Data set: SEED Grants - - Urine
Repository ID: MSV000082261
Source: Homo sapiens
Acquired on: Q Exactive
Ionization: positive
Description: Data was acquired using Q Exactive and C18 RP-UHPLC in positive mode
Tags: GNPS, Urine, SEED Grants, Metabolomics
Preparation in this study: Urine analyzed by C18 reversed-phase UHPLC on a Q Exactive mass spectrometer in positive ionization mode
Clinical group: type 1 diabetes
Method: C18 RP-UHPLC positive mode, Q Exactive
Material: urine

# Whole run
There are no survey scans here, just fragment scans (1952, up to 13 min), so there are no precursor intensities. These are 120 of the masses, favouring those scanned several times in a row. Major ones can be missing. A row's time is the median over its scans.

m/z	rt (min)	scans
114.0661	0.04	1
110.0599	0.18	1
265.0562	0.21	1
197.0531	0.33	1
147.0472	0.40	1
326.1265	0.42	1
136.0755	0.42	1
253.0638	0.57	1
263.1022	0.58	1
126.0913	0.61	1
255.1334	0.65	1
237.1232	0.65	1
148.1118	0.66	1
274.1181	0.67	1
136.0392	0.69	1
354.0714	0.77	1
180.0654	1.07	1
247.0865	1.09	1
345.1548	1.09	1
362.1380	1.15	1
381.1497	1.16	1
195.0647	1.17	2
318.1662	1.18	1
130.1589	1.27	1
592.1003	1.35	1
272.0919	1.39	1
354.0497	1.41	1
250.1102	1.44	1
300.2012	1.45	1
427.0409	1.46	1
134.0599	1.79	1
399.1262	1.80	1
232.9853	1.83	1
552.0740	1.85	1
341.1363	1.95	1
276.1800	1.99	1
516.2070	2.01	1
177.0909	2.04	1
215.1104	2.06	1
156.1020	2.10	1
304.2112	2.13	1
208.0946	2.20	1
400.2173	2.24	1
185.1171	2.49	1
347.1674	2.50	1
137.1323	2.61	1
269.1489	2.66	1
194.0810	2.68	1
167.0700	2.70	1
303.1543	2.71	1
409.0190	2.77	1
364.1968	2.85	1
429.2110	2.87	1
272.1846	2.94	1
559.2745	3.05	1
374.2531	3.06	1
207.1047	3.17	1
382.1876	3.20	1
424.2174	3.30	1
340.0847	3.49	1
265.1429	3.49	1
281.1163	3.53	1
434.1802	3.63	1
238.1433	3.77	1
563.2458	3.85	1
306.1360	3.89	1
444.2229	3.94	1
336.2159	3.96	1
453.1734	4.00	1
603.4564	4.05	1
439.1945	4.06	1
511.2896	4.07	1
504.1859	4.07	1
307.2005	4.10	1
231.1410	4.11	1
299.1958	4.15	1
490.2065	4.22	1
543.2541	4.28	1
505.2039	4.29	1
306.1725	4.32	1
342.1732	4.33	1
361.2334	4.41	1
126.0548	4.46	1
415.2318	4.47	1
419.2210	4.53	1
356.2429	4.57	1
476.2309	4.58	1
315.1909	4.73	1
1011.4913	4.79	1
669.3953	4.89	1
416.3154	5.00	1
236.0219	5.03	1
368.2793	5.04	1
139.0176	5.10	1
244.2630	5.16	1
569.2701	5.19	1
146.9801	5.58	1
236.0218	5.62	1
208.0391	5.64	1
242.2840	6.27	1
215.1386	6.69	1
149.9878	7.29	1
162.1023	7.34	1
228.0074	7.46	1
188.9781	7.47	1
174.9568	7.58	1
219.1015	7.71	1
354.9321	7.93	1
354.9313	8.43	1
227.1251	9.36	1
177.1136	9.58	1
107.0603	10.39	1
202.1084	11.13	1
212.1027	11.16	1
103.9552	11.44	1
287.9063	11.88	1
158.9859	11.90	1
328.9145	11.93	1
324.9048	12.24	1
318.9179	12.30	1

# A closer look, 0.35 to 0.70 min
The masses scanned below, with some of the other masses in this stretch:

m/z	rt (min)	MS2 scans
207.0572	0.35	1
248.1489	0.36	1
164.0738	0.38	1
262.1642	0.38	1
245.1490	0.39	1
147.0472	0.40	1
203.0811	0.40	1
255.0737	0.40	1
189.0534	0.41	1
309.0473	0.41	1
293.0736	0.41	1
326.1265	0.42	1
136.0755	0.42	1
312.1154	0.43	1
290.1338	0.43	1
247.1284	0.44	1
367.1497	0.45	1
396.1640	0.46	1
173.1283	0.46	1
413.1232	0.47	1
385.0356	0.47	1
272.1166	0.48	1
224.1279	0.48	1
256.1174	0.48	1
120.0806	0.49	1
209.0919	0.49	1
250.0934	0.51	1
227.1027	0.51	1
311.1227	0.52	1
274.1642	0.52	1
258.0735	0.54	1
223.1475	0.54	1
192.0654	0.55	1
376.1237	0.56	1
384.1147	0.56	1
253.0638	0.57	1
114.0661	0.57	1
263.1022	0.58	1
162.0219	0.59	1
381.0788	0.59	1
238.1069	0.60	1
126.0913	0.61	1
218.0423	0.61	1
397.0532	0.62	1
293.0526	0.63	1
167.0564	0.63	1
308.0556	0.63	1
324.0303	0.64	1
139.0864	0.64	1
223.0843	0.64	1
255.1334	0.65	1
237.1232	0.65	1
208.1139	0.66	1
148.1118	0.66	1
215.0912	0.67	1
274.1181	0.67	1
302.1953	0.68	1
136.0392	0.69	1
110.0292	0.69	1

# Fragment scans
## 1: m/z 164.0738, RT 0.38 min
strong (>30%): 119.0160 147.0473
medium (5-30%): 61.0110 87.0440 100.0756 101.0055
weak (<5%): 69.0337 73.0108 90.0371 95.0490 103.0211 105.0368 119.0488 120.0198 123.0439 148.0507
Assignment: Ion formula C6H14NO2S+; adduct and structure open. Estimated probability 1.00. Class: Carboxylic acids and derivatives.
Fragment ions:
- 147.0473 C6H11O2S+ (NH3 lost)
- 119.0160 C4H7O2S+ (C2H7N lost)
- 101.0055 C4H5OS+
- 100.0756 C5H10NO+ (CH4OS lost)
- 87.0440 C4H7O2+ (C2H7NS lost)
- 61.0110 C2H5S+ (C4H9NO2 lost)

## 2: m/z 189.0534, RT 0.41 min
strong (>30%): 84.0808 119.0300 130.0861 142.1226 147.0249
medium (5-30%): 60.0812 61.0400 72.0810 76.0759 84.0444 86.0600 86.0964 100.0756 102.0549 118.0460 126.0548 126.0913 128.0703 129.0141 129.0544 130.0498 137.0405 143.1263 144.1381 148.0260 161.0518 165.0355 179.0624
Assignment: By mass alone: 128.0703 C6H10NO2+, 126.0913 C7H12NO+, 126.0548 C6H8NO2+, 100.0756 C5H10NO+, 86.0600 C4H8NO+, 84.0808 C5H10N+, 84.0444 C4H6NO+, 72.0810 C4H10N+, 60.0812 C3H10N+. Often a marker: 84.0808 (lysine or pipecolate immonium); isomers are possible.

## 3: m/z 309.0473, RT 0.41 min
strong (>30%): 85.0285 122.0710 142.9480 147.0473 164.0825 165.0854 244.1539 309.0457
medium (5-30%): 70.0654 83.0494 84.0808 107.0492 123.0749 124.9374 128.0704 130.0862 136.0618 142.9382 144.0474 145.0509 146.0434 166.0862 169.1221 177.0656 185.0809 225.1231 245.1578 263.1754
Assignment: By mass alone: 145.0509 C7H5N4+, 130.0862 C6H12NO2+, 128.0704 C6H10NO2+, 122.0710 C6H8N3+, 107.0492 C7H7O+, 85.0285 C4H5O2+, 84.0808 C5H10N+, 83.0494 C5H7O+, 70.0654 C4H8N+. Often a marker: 84.0808 (lysine or pipecolate immonium); isomers are possible.

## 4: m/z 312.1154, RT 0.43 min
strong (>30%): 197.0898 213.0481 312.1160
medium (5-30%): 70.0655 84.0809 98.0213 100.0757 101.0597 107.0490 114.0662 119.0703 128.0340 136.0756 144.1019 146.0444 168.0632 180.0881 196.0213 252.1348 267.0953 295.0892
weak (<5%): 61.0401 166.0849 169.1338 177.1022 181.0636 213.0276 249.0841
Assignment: C11H19N3NaO6+; most likely C11H19N3O6 as [M+Na]+. No structure assigned. This ion alone may not settle the call. Estimated probability 0.90.
Fragment ions:
- 312.1160 precursor
- 295.0892 C11H16N2NaO6+ (NH3 lost)
- 267.0953 C10H16N2NaO5+ (CH3NO lost)
- 249.0841 C10H14N2NaO4+ (CH5NO2 lost)
- 213.0481 C6H10N2NaO5+ (C5H9NO lost)
- 197.0898 C7H14N2NaO3+ (C4H5NO3 lost)
- 196.0213 C6H7NNaO5+ (C5H12N2O lost)
- 169.1338 C9H17N2O+ (C2H2NNaO5 lost)
- 168.0632 C6H11NNaO3+ (C5H8N2O3 lost)
- 146.0444 C5H8NO4+ (C6H11N2NaO2 lost)
- 144.1019 C7H14NO2+ (C4H5N2NaO4 lost)
- 136.0756 C8H10NO+ (C3H9N2NaO5 lost)
- 128.0340 C5H6NO3+ (C6H13N2NaO3 lost)
- 119.0703 C5H11O3+ (C6H8N3NaO3 lost)
- 114.0662 C4H8N3O+ (C7H11NaO5 lost)
- 107.0490 C7H7O+
- 101.0597 C5H9O2+
- 100.0757 C5H10NO+
- 98.0213 C2H5NNaO2+
- 84.0809 C5H10N+
- 70.0655 C4H8N+

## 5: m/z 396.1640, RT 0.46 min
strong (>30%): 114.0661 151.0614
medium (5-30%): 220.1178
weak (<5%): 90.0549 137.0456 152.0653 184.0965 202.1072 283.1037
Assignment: By mass alone: 151.0614 C6H7N4O+, 114.0661 C4H8N3O+.

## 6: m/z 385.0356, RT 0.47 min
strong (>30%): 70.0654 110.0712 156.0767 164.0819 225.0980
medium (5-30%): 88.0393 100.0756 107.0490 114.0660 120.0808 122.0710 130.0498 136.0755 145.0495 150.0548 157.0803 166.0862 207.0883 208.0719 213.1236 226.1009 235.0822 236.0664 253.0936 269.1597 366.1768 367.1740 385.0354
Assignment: By mass alone: 156.0767 C6H10N3O2+, 145.0495 C6H9O4+, 136.0755 C8H10NO+, 130.0498 C5H8NO3+, 122.0710 C6H8N3+, 120.0808 C8H10N+, 114.0660 C4H8N3O+, 110.0712 C5H8N3+, 107.0490 C7H7O+, 100.0756 C5H10NO+, 88.0393 C3H6NO2+, 70.0654 C4H8N+. Often a marker: 110.0712 (histidine immonium), 70.0654 (proline immonium); isomers are possible.

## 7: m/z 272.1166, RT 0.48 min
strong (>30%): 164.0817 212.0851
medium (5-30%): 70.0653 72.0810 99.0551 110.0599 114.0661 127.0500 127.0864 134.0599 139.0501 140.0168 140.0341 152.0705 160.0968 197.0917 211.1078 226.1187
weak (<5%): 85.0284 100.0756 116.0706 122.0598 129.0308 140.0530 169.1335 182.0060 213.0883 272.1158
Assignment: By mass alone: 152.0705 C8H10NO2+, 139.0501 C6H7N2O2+, 127.0864 C6H11N2O+, 127.0500 C5H7N2O2+, 114.0661 C4H8N3O+, 110.0599 C6H8NO+, 99.0551 C4H7N2O+, 72.0810 C4H10N+, 70.0653 C4H8N+.

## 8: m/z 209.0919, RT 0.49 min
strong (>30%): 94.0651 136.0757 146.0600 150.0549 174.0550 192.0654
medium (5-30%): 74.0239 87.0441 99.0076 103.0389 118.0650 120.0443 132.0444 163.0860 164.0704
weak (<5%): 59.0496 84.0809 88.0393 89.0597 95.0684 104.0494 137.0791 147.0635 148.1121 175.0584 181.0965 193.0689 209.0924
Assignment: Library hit: Kynurenine; C10H12N2O3; [M+H]+; Nc1ccccc1C(=O)CC(N)C(=O)O. No standard was run, so an isomer is possible. (Organooxygen compounds).
Fragment ions:
- 209.0924 precursor
- 192.0654 C10H10NO3+ (NH3 lost)
- 174.0550 C10H8NO2+ (H2O + NH3 lost)
- 164.0704 C9H10NO2+ (CH3NO lost)
- 163.0860 C9H11N2O+ (CH2O2 lost)
- 150.0549 C8H8NO2+ (C2H5NO lost)
- 146.0600 C9H8NO+ (CH5NO2 lost)
- 136.0757 C8H10NO+ (piece *CC(=O)c1ccccc1N)
- 132.0444 C8H6NO+ (C2H7NO2 lost)
- 120.0443 C7H6NO+ (piece *C(=O)c1ccccc1N)
- 118.0650 C8H8N+ (C2H5NO3 lost)
- 104.0494 C7H6N+ (C3H7NO3 lost)
- 99.0076 C4H3O3+ (C6H10N2 lost)
- 94.0651 C6H8N+ (piece *c1ccccc1N)
- 88.0393 C3H6NO2+ (C7H7NO lost)
- 74.0239 C2H4NO2+ (C8H9NO lost)

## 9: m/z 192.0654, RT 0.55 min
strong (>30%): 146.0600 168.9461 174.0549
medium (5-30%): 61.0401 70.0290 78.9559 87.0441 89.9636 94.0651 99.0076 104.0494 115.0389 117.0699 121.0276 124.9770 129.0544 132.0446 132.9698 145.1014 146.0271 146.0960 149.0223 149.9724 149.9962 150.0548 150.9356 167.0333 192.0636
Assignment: Elutes with scan 8, and the two masses fit one molecule, C10H12N2O3, as [M+H]+ there and [M+H-NH3]+ here. The ion is then C10H10NO3+.
Fragment ions:
- 192.0636 precursor
- 174.0549 C10H8NO2+ (H2O lost)
- 150.0548 C8H8NO2+ (C2H2O lost)
- 149.0223 C8H5O3+ (C2H5N lost)
- 146.0600 C9H8NO+ (CH2O2 lost)
- 132.0446 C8H6NO+ (C2H4O2 lost)
- 121.0276 C7H5O2+ (C3H5NO lost)
- 117.0699 C9H9+ (CHNO3 lost)
- 115.0389 C5H7O3+ (C5H3N lost)
- 104.0494 C7H6N+ (C3H4O3 lost)
- 99.0076 C4H3O3+ (C6H7N lost)
- 94.0651 C6H8N+ (C4H2O3 lost)
- 87.0441 C4H7O2+ (C6H3NO lost)
- 70.0290 C3H4NO+ (C7H6O2 lost)

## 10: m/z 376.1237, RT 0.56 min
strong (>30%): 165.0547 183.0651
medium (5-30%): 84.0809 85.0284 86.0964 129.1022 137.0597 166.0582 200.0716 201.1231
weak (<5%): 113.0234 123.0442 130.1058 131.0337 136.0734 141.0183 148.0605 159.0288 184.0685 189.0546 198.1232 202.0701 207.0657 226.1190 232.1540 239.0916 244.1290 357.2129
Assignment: C15H22NO10+; most likely C15H18O10 as [M+NH4]+. No structure assigned. Estimated probability 0.96. Class: Organooxygen compounds.
Fragment ions:
- 183.0651 C9H11O4+ (C6H11NO6 lost)
- 165.0547 C9H9O3+
- 137.0597 C8H9O2+
- 85.0284 C4H5O2+
Ranked candidates for C15H18O10 [M+NH4]+:
- O=C(O)CCc1cc(O)cc(OC2OC(C(=O)O)C(O)C(O)C2O)c1, p=0.08
- O=C(CCc1cc(O)cc(O)c1)OC1OC(C(=O)O)C(O)C(O)C1O (in silico), p=0.03
- other, p=0.89

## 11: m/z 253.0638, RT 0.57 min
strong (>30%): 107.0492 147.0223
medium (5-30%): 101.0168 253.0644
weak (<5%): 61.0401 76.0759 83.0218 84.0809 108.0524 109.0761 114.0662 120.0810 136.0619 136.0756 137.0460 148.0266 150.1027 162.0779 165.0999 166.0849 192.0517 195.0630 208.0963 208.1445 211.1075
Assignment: C11H13N2O3S+; most likely C11H12N2O3S as [M+H]+. No structure assigned. Estimated probability 0.72. Class: Carboxylic acids and derivatives.
Fragment ions:
- 253.0644 precursor
- 147.0223 C4H7N2O2S+ (C7H6O lost)
- 107.0492 C7H7O+ (C4H6N2O2S lost)
- 101.0168 C3H5N2S+ (C8H8O3 lost)

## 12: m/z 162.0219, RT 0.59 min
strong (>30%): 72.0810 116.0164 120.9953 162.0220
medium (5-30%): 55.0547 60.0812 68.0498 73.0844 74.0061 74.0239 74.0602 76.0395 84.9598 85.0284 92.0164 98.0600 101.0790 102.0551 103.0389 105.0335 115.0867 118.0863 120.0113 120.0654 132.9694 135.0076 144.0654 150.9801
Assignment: Ion formula C5H8NO3S+; adduct and structure open. Estimated probability 0.98.
Fragment ions:
- 162.0220 precursor
- 120.9953 C3H5O3S+ (C2H3N lost)
- 120.0113 C3H6NO2S+ (C2H2O lost)
- 116.0164 C4H6NOS+ (CH2O2 lost)
- 103.0389 C4H7O3+ (CHNS lost)
- 102.0551 C4H8NO2+ (COS lost)
- 98.0600 C5H8NO+ (O2S lost)
- 92.0164 C2H6NOS+ (C3H2O2 lost)
- 85.0284 C4H5O2+ (CH3NOS lost)
- 76.0395 C2H6NO2+ (C3H2OS lost)
- 74.0602 C3H8NO+ (C2O2S lost)
- 74.0239 C2H4NO2+ (C3H4OS lost)
- 74.0061 C2H4NS+ (C3H4O3 lost)
- 68.0498 C4H6N+ (CH2O3S lost)
- 55.0547 C4H7+ (CHNO3S lost)
Ranked candidates for C5H9NO4S [M+H-H2O]+:
- N-acetyl-S-hydroxy-cysteine, CC(=O)NC(CSO)C(=O)O, p=0.06
- S-carboxymethyl-l-cysteine, NC(CSCC(=O)O)C(=O)O, p=0.06
- other, p=0.88

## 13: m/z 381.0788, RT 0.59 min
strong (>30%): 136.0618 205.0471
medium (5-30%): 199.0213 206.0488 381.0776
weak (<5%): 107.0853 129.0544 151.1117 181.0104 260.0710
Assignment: Comes out with scan 10, and together they fit one molecule, C15H18O10, as [M+NH4]+ there and [M+Na]+ here. The ion is then C15H18NaO10+.
Fragment ions:
- 381.0776 precursor
- 205.0471 C9H10NaO4+ (C6H8O6 lost)
- 199.0213 C6H8NaO6+ (C9H10O4 lost)
- 181.0104 C6H6NaO5+

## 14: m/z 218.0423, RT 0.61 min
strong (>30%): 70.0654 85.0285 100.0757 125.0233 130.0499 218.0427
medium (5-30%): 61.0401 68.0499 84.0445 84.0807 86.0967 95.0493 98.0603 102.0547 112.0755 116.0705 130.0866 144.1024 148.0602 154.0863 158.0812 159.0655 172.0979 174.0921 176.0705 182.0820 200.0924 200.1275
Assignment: By mass alone: 130.0499 C5H8NO3+, 125.0233 C6H5O3+, 98.0603 C5H8NO+, 95.0493 C6H7O+, 85.0285 C4H5O2+, 84.0445 C4H6NO+, 68.0499 C4H6N+. Often a marker: 84.0445 (glutamate or glutamine fragment); isomers are possible. Formula candidates: C6H13KNO5+, score 0.09.

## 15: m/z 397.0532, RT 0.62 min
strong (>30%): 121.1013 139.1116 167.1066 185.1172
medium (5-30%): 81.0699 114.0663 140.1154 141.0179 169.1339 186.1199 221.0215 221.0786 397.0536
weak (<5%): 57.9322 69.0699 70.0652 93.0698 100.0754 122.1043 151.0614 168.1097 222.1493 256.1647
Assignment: Comes out with scan 10, and the two masses fit one molecule, C15H18O10, as [M+NH4]+ there and [M+K]+ here. So this ion is probably C15H18KO10+.
Fragment ions:
- 397.0536 precursor
- 221.0215 C9H10KO4+ (C6H8O6 lost)
- 167.1066 C10H15O2+
- 141.0179 C6H5O4+
- 139.1116 C9H15O+
- 121.1013 C9H13+
- 81.0699 C6H9+

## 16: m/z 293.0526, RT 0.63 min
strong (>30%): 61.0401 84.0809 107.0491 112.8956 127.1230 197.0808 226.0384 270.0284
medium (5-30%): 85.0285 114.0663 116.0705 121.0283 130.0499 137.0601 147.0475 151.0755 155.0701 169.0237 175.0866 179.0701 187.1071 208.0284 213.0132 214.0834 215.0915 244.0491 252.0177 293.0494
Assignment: By mass alone: 169.0237 C6H5N2O4+, 155.0701 C8H11O3+, 137.0601 C8H9O2+, 130.0499 C5H8NO3+, 116.0705 C5H10NO2+, 107.0491 C7H7O+, 85.0285 C4H5O2+, 84.0809 C5H10N+. Often a marker: 84.0809 (lysine or pipecolate immonium); isomers are possible.

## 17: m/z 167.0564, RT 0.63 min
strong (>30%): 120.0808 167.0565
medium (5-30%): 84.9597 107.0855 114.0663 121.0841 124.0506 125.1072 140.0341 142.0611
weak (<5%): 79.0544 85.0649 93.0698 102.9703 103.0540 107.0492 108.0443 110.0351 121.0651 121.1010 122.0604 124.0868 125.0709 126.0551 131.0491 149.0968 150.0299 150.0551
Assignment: C6H7N4O2+; most likely C6H6N4O2 as [M+H]+. No structure assigned.

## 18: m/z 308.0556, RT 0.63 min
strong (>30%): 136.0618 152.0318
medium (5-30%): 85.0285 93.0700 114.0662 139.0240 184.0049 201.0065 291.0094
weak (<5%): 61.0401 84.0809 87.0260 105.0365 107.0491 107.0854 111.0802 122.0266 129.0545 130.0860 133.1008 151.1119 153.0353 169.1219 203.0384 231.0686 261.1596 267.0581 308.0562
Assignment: C12H15NNaO5S+; most likely C12H15NO5S as [M+Na]+. No structure assigned. Estimated probability 0.83. Class: Carboxylic acids and derivatives. A better scan would help confirm this.
Fragment ions:
- 308.0562 precursor
- 152.0318 C5H7NNaO3+ (C7H8O2S lost)
- 107.0854 C8H11+
- 107.0491 C7H7O+
- 93.0700 C7H9+
- 85.0285 C4H5O2+
Ranked candidates for C12H15NO5S [M+Na]+:
- CC(=O)NC(C[S+]([O-])Cc1ccccc1O)C(=O)O (in silico), p=0.05
- CC(=O)NC(CS(=O)Cc1cccc(O)c1)C(=O)O, p=0.05
- other, p=0.90

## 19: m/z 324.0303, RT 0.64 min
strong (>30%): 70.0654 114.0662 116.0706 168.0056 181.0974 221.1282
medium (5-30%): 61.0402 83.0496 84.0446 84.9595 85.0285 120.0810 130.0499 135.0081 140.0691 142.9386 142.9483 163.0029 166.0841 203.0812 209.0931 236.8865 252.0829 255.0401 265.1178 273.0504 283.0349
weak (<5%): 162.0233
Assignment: Elutes with scan 18, and the two masses fit one molecule, C12H15NO5S, as [M+Na]+ there and [M+K]+ here. So this ion is probably C12H15KNO5S+.

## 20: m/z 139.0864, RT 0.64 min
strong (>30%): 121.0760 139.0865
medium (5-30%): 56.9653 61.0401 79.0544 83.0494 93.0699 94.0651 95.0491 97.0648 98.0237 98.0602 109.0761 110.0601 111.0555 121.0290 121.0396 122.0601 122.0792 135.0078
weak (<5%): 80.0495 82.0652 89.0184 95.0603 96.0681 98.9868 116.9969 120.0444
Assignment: C7H11N2O+; most likely C7H10N2O as [M+H]+. No structure assigned. Estimated probability 0.81.
Fragment ions:
- 139.0865 precursor
- 122.0601 C7H8NO+ (NH3 lost)
- 121.0760 C7H9N2+ (H2O lost)
- 111.0555 C5H7N2O+ (C2H4 lost)
- 110.0601 C6H8NO+ (CH3N lost)
- 109.0761 C6H9N2+ (CH2O lost)
- 98.0602 C5H8NO+ (C2H3N lost)
- 97.0648 C6H9O+ (CH2N2 lost)
- 95.0491 C6H7O+ (CH4N2 lost)
- 94.0651 C6H8N+ (CH3NO lost)
- 83.0494 C5H7O+ (C2H4N2 lost)
- 79.0544 C6H7+ (CH4N2O lost)

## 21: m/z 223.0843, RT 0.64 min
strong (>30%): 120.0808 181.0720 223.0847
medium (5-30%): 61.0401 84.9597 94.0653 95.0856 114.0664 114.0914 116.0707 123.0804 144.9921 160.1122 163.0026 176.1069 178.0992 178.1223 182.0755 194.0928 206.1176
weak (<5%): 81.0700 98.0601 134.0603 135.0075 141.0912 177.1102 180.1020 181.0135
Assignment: C9H16KN2O2+; most likely C9H16N2O2 as [M+K]+. No structure assigned. This ion alone may not settle the call. Estimated probability 0.71.
Fragment ions:
- 223.0847 precursor
- 163.0026 C6H6KNO2+•
- 134.0603 C8H8NO+
- 123.0804 C8H11O+ (CH5KN2O lost)
- 120.0808 C8H10N+
- 116.0707 C5H10NO2+ (C4H6KN lost)
- 114.0914 C6H12NO+ (C3H4KNO lost)
- 95.0856 C7H11+ (C2H5KN2O2 lost)
- 94.0653 C6H8N+ (C3H8KNO2 lost)
- 81.0700 C6H9+ (C3H7KN2O2 lost)

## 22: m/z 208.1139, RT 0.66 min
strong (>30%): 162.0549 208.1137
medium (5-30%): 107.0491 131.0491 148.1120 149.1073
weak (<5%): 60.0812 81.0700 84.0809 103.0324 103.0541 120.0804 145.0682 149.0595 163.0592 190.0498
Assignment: By mass alone: 148.1120 C10H14N+, 103.0541 C8H7+, 84.0809 C5H10N+, 81.0700 C6H9+.

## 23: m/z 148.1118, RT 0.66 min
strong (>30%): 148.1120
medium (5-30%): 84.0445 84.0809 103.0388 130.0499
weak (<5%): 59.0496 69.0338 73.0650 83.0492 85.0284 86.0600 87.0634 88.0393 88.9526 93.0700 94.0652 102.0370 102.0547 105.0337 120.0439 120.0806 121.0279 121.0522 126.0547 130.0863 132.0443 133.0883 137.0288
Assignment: Ion formula C10H14N+; adduct and structure open. Possibly formed in the source.

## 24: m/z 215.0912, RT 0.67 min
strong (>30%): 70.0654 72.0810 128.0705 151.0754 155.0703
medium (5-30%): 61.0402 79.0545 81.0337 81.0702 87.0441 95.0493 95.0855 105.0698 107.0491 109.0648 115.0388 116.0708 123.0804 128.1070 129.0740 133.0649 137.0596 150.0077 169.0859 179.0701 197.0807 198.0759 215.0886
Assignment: Neutral losses: H2O to 197.0807, 2 H2O to 179.0701, C2H4O2 to 155.0703, CH2O2 + H2O to 151.0754. By mass alone: 155.0703 C8H11O3+, 123.0804 C8H11O+, 115.0388 C5H7O3+, 109.0648 C7H9O+, 107.0491 C7H7O+, 105.0698 C8H9+, 95.0855 C7H11+, 95.0493 C6H7O+, 87.0441 C4H7O2+, 81.0702 C6H9+, 81.0337 C5H5O+, 79.0545 C6H7+, 72.0810 C4H10N+, 70.0654 C4H8N+. Often a marker: 70.0654 (proline immonium); isomers are possible.

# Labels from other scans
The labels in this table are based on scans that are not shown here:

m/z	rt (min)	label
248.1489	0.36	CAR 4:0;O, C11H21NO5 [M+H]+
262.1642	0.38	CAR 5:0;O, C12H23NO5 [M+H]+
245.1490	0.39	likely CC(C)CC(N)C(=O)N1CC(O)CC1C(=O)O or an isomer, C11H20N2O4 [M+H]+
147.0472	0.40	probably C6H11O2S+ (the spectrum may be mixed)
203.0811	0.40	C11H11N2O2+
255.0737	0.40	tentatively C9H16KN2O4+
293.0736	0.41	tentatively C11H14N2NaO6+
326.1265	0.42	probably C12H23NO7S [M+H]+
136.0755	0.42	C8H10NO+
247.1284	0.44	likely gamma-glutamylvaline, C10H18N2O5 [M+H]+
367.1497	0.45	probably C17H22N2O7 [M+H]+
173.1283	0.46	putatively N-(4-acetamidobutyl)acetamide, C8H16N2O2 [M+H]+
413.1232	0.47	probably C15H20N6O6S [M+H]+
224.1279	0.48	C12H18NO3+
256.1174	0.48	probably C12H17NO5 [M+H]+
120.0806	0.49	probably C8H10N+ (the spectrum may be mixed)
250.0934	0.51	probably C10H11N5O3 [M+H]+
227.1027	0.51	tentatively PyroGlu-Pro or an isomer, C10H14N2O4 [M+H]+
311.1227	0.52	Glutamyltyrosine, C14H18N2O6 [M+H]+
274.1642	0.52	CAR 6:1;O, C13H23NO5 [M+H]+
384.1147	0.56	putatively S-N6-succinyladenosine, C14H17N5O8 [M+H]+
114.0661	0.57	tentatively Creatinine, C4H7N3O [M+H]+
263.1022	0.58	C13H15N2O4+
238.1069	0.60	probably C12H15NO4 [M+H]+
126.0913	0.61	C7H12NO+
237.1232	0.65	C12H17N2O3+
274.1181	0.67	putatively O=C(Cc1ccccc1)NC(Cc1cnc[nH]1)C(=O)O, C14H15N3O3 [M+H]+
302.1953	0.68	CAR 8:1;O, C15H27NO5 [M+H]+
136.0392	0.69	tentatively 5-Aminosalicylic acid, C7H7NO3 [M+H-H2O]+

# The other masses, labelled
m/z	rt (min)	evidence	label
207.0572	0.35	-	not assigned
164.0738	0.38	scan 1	C6H14NO2S+
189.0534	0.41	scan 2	not assigned
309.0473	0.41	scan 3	not assigned
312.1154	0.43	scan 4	probably C11H19N3O6 [M+Na]+
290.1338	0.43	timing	probably [M+H]+ of the molecule that gives 312.1154 (C11H19N3O6)
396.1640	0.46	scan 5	not assigned
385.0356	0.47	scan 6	not assigned
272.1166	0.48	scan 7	not assigned
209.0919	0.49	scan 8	putatively Kynurenine, C10H12N2O3 [M+H]+
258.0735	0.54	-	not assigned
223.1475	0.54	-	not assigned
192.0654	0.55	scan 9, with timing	probably [M+H-NH3]+ of the molecule that gives 209.0919 (putatively Kynurenine)
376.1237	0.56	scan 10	probably C15H18O10 [M+NH4]+
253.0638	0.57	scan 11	probably C11H12N2O3S [M+H]+
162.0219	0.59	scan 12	C5H8NO3S+
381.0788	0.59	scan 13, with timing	probably [M+Na]+ of the molecule that gives 376.1237 (C15H18O10)
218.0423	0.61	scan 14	not assigned
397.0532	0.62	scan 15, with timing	probably [M+K]+ of the molecule that gives 376.1237 (C15H18O10)
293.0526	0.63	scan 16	not assigned
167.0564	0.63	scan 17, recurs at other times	probably C6H6N4O2 [M+H]+ (perhaps background, or a peak's tail)
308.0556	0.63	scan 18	probably C12H15NO5S [M+Na]+
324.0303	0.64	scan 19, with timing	probably [M+K]+ of the molecule that gives 308.0556 (C12H15NO5S)
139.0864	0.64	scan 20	probably C7H10N2O [M+H]+
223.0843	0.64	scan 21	probably C9H16N2O2 [M+K]+
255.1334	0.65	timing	probably [M+NH4]+ of the molecule that gives 238.1069 (C12H15NO4)
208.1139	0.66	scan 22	not assigned
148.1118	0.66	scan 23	probably C10H14N+
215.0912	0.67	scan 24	not assigned
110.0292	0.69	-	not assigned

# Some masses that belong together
- At 0.43 min, 2 masses probably come from one molecule, C11H19N3O6: 312.1154 [M+Na]+ and 290.1338 [M+H]+.
- At 0.49 min, 2 masses probably come from one molecule, putatively Kynurenine (C10H12N2O3): 209.0919 [M+H]+ and 192.0654 [M+H-NH3]+.
- At 0.56 min, 3 masses probably come from one molecule, C15H18O10: 376.1237 [M+NH4]+, 381.0788 [M+Na]+ and 397.0532 [M+K]+.
- At 0.60 min, 2 masses probably come from one molecule, C12H15NO4: 238.1069 [M+H]+ and 255.1334 [M+NH4]+.
- At 0.63 min, 2 masses probably come from one molecule, C12H15NO5S: 308.0556 [M+Na]+ and 324.0303 [M+K]+.